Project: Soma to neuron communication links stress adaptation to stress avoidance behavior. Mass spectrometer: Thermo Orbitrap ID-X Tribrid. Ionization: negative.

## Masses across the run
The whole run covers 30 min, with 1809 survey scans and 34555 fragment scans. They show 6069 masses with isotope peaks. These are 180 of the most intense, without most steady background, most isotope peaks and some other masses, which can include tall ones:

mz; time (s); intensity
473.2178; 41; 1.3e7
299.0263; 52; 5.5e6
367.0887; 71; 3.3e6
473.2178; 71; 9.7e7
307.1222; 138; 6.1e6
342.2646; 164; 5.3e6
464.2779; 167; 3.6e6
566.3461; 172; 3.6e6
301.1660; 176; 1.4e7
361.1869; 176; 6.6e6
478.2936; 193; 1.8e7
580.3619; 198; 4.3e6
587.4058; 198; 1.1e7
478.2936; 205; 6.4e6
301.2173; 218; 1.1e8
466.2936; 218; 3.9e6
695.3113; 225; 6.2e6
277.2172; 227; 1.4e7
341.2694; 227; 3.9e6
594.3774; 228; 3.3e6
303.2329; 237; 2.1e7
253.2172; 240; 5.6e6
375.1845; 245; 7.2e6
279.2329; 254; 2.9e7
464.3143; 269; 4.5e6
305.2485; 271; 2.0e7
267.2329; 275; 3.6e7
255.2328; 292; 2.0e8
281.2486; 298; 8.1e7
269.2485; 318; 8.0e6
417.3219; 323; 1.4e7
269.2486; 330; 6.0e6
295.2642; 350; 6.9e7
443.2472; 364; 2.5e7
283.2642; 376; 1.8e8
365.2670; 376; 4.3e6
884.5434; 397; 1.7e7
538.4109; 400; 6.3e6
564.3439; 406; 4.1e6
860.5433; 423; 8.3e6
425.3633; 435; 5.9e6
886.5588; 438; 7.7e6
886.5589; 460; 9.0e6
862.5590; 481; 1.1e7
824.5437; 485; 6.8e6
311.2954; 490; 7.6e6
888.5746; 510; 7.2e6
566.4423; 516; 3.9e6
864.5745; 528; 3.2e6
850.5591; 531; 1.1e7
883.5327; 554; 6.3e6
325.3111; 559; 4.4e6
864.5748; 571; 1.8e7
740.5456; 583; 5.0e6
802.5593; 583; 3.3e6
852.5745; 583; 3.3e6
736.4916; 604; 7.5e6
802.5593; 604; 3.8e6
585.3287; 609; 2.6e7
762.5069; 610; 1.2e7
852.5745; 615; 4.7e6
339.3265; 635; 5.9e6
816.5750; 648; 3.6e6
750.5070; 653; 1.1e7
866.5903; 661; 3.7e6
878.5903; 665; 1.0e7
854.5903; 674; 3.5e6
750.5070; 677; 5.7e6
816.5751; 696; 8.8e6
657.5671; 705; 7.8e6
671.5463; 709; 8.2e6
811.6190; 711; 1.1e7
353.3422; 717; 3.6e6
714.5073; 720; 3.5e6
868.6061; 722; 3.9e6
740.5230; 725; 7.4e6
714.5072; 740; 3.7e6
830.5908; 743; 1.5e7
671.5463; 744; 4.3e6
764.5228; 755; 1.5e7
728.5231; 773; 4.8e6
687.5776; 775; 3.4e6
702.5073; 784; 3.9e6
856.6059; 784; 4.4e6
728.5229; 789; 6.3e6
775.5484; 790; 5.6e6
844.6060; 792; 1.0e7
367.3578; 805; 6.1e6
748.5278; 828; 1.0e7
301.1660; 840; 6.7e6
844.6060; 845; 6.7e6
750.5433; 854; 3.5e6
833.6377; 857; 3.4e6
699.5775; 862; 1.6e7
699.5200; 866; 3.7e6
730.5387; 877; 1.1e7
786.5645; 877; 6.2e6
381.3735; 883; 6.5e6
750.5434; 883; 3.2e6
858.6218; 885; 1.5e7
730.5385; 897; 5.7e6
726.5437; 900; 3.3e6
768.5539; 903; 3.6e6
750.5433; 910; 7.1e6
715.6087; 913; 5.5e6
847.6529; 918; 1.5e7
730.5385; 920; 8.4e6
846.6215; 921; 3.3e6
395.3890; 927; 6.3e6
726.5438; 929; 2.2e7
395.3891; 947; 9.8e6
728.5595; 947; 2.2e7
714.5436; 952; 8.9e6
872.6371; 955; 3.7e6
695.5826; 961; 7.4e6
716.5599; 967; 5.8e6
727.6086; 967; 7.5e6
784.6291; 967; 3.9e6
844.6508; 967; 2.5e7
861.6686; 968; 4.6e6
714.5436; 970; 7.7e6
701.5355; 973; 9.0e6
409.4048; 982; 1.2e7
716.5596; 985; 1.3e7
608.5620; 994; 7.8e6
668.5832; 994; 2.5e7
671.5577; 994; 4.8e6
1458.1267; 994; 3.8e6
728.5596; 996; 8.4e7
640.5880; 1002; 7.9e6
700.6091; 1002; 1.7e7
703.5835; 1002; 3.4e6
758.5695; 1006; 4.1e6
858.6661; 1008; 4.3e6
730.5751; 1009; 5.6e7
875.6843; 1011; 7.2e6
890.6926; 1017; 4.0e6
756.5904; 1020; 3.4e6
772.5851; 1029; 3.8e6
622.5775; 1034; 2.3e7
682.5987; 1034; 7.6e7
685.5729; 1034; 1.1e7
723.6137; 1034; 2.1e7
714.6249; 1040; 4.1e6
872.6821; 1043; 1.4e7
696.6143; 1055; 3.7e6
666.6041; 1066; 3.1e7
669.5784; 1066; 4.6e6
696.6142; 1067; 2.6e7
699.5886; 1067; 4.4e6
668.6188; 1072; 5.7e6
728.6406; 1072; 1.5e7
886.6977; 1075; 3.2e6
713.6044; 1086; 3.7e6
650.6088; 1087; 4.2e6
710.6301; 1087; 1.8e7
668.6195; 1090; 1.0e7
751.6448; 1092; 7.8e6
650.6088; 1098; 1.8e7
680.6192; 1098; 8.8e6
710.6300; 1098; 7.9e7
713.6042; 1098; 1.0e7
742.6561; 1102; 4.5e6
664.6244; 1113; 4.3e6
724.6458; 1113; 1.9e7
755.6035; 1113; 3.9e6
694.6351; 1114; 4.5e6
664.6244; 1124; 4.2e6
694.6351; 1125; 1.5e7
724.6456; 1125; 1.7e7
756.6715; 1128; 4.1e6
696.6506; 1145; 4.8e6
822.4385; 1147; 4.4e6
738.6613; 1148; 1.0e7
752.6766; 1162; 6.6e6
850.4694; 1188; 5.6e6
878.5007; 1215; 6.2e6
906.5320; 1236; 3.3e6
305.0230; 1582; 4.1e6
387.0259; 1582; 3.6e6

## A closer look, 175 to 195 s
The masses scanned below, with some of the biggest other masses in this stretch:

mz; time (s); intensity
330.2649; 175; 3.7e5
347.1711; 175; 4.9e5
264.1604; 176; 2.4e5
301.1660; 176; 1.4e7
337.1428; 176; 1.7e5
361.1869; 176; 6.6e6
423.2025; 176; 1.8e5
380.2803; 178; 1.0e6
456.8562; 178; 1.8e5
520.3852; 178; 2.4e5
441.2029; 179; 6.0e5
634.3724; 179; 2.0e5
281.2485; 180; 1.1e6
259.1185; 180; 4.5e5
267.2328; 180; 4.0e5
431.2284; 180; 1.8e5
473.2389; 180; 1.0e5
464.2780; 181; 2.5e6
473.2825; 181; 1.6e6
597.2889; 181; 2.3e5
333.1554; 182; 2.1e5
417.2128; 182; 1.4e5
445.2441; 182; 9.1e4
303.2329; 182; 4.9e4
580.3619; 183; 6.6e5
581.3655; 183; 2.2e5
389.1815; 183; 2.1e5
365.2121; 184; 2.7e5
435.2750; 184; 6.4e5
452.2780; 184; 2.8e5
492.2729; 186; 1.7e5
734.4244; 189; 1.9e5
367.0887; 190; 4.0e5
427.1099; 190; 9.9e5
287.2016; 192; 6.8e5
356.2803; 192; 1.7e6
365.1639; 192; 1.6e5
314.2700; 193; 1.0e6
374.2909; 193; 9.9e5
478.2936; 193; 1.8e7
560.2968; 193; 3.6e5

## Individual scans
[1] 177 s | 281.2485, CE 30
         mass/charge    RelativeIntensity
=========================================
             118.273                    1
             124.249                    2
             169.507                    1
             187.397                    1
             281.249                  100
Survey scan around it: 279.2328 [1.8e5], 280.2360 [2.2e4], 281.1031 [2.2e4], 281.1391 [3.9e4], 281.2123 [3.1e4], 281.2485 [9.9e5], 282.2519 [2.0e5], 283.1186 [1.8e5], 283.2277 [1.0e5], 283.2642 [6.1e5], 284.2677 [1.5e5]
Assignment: Ion formula C18H33O2-; adduct and structure open. A better scan would help confirm this.

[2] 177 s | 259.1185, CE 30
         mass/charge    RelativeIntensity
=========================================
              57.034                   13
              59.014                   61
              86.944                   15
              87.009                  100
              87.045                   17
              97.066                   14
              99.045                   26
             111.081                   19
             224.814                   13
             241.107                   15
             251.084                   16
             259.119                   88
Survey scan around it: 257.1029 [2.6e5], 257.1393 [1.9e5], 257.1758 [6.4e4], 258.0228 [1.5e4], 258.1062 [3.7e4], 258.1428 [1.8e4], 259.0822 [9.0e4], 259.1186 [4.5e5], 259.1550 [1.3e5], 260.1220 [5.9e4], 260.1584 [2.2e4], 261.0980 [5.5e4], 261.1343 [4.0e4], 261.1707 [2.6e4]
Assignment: Ion formula C12H19O6-; adduct and structure open. Confidence 0.99.
Peak formulas, by exact mass:
- 259.119 C12H19O6- (precursor)
- 111.081 C7H11O-
- 99.045 C5H7O2-
- 97.066 C6H9O-
- 87.045 C4H7O2-
- 87.009 C3H3O3-
- 59.014 C2H3O2-
- 57.034 C3H5O-

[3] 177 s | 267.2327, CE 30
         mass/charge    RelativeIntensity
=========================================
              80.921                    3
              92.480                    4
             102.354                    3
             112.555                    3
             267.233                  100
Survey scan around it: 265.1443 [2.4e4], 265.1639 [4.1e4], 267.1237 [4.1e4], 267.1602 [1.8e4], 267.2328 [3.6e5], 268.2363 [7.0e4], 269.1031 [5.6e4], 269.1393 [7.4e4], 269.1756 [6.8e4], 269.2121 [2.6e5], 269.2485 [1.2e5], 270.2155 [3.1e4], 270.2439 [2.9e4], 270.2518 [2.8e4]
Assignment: Best ion formula, uncertain: C17H31O2-. A better scan would help confirm this.

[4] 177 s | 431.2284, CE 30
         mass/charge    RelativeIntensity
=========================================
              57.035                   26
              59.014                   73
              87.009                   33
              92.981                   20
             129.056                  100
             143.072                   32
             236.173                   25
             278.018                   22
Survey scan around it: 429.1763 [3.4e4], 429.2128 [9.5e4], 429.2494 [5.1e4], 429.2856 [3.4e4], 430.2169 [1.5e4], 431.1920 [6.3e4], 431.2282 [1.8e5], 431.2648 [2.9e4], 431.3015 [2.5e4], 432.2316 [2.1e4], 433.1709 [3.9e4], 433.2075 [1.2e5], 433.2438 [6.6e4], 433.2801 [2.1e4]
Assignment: Best ion formula, uncertain: C21H35O9-. A better scan would help confirm this. Confidence 0.89.
Peak formulas, by exact mass:
- 143.072 C7H11O3-
- 129.056 C6H9O3-
- 87.009 C3H3O3-
- 59.014 C2H3O2-
- 57.035 C3H5O-

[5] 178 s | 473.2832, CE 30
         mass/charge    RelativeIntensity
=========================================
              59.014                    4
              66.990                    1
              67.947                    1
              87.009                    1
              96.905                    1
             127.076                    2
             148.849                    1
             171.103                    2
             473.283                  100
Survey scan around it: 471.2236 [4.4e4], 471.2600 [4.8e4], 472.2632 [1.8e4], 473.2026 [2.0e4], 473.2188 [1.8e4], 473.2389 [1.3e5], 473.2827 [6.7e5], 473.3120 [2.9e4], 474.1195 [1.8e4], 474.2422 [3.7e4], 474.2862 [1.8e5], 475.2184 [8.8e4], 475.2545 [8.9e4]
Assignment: Candidate ion formulas, none certain: C27H41N2O3S- 0.30.

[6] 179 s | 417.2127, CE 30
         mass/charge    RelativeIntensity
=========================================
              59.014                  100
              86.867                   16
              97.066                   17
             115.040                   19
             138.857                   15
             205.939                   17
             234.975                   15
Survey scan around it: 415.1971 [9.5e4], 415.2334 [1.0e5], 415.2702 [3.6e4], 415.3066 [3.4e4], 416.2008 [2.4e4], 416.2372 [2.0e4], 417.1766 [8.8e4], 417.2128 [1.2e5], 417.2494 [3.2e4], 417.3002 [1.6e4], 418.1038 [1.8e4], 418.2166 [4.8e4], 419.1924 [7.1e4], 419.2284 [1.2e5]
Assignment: Ion formula C20H33O9-; adduct and structure open. A better scan would help confirm this. Confidence 0.95. The spectrum may be mixed.
Peak formulas, by exact mass:
- 115.040 C5H7O3-
- 97.066 C6H9O-
- 59.014 C2H3O2-

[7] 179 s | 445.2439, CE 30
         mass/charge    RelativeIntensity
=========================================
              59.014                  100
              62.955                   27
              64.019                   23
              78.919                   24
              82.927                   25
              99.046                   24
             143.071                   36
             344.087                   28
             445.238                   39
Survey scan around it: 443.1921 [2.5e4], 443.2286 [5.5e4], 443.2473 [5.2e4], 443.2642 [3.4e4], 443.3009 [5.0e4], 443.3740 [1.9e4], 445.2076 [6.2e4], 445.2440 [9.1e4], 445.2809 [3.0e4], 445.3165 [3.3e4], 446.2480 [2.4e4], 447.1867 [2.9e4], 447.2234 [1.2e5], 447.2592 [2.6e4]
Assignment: Best ion formula, uncertain: C22H37O9-. A better scan would help confirm this. Confidence 0.73. The spectrum may be mixed.
Peak formulas, by exact mass:
- 143.071 C7H11O3-
- 99.046 C5H7O2-
- 59.014 C2H3O2-

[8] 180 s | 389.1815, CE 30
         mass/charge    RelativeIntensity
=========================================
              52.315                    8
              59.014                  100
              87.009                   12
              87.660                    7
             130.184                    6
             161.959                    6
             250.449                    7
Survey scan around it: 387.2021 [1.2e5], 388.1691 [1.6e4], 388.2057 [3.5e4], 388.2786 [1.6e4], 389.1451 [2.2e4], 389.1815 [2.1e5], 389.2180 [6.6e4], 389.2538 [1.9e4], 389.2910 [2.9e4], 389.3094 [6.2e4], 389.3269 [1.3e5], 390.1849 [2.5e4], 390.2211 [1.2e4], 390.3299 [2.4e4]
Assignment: Best ion formula, uncertain: C18H29O9-. Confidence 0.76. The spectrum may be mixed.
Peak formulas, by exact mass:
- 87.009 C3H3O3-
- 59.014 C2H3O2-

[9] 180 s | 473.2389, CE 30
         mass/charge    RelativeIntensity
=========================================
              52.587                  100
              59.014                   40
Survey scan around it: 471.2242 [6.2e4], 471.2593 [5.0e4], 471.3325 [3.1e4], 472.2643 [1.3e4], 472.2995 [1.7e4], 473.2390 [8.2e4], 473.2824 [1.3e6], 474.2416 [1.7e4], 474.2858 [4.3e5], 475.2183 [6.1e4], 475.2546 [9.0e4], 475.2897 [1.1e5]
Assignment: Best ion formula, uncertain: C23H37O10-. A better scan would help confirm this. The spectrum may be mixed.

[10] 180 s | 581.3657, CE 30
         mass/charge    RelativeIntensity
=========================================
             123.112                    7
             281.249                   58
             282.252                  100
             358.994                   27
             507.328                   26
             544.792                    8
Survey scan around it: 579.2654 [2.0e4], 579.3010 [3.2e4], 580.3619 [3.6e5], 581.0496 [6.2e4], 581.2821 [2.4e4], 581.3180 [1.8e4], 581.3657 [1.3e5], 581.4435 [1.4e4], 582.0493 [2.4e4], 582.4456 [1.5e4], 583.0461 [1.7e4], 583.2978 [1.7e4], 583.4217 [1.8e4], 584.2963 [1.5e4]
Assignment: Best ion formula, uncertain: C28H55NO9P-. What was isolated is the M+1 isotope of that ion. The spectrum may be mixed.

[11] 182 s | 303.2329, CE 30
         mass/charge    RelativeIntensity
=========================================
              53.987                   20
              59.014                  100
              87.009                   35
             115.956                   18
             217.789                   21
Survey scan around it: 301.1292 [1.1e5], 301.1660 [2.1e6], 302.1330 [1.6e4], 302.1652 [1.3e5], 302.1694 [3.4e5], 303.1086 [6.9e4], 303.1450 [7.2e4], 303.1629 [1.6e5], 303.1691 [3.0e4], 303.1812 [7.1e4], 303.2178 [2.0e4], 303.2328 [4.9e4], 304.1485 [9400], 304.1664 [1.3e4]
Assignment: Ion formula C20H31O2-; adduct and structure open. This ion alone may not settle the call. Confidence 0.91.
Peak formulas, by exact mass:
- 59.014 C2H3O2-

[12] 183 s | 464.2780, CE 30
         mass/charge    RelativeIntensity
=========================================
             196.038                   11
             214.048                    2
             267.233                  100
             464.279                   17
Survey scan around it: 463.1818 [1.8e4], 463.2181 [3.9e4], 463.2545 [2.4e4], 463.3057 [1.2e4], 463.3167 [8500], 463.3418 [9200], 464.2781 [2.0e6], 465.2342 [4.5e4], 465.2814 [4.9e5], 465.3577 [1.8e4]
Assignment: lysophosphatidylethanolamine; LPE 17:1; C22H44NO7P; [M-H]-.
Peak formulas, by exact mass:
- 464.279 C22H43NO7P- (precursor)
- 267.233 C17H31O2-
- 196.038 C5H11NO5P-

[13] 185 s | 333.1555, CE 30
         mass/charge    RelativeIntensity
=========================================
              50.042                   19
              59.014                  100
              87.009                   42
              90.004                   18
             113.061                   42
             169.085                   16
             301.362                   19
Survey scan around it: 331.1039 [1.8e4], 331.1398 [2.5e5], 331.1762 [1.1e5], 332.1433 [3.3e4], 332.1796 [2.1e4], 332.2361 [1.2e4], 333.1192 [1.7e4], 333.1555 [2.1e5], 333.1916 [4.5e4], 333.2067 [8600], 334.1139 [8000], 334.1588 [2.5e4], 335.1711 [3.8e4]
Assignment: Best ion formula, uncertain: C15H25O8-. Confidence 0.81.
Peak formulas, by exact mass:
- 113.061 C6H9O2-
- 87.009 C3H3O3-
- 59.014 C2H3O2-

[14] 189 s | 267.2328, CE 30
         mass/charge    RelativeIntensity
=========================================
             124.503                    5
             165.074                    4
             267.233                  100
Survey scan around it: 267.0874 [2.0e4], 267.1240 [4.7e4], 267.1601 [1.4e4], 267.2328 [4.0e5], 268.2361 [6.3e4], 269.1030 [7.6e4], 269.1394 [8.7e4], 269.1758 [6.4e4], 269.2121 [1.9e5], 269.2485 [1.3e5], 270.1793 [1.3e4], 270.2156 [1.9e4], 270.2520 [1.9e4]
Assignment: Ion formula C17H31O2-; adduct and structure open. A better scan would help confirm this.

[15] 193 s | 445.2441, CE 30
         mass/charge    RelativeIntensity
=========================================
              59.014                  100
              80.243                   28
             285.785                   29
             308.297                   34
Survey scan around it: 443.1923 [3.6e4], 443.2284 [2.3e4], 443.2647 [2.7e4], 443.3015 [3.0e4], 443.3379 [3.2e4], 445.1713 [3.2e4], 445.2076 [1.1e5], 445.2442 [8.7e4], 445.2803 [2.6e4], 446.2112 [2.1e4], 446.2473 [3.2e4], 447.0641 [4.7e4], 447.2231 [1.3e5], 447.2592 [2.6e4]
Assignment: Best ion formula, uncertain: C22H37O9-. A better scan would help confirm this. Confidence 0.74. The spectrum may be mixed.
Peak formulas, by exact mass:
- 59.014 C2H3O2-

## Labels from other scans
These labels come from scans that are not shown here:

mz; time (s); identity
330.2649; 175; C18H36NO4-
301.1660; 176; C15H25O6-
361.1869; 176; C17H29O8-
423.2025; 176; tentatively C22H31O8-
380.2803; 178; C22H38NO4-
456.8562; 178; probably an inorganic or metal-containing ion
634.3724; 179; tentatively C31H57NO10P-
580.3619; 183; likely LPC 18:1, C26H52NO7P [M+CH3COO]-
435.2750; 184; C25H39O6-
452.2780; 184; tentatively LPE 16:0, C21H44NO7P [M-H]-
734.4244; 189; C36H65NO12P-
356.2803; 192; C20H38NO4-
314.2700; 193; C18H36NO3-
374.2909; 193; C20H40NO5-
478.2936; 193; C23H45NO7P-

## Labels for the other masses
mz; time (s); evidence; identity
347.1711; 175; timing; probably [M+HCOO]- of the molecule that gives 301.1660 (C15H26O6)
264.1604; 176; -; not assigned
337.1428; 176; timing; probably [M+Cl]- of the molecule that gives 301.1660 (C15H26O6)
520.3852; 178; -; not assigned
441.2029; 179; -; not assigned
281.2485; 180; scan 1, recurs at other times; probably C18H33O2- (perhaps background, or a peak's tail)
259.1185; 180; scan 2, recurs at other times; C12H19O6- (perhaps background, or a peak's tail)
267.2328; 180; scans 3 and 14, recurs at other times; tentatively C17H31O2- (perhaps background, or a peak's tail)
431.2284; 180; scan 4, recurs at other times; tentatively C21H35O9- (perhaps background, or a peak's tail)
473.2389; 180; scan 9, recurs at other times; tentatively C23H37O10- (the spectrum may be mixed) (perhaps background, or a peak's tail)
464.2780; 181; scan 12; LPE 17:1, C22H44NO7P [M-H]-
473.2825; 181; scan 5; not assigned
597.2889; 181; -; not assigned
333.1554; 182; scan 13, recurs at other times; tentatively C15H25O8- (perhaps background, or a peak's tail)
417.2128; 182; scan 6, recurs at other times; probably C20H33O9- (the spectrum may be mixed) (perhaps background, or a peak's tail)
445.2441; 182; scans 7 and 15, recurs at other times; tentatively C22H37O9- (the spectrum may be mixed) (perhaps background, or a peak's tail)
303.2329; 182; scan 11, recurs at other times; probably C20H31O2- (perhaps background, or a peak's tail)
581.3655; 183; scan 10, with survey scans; probably an isotope peak of 580.3619
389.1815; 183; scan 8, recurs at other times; tentatively C18H29O9- (the spectrum may be mixed) (perhaps background, or a peak's tail)
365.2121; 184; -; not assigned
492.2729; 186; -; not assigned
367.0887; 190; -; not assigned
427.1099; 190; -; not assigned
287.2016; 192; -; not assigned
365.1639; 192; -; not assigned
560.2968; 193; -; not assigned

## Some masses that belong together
- At 176 s, 3 masses probably come from one molecule, C15H26O6: 301.1660 [M-H]-, 347.1711 [M+HCOO]- and 337.1428 [M+Cl]-.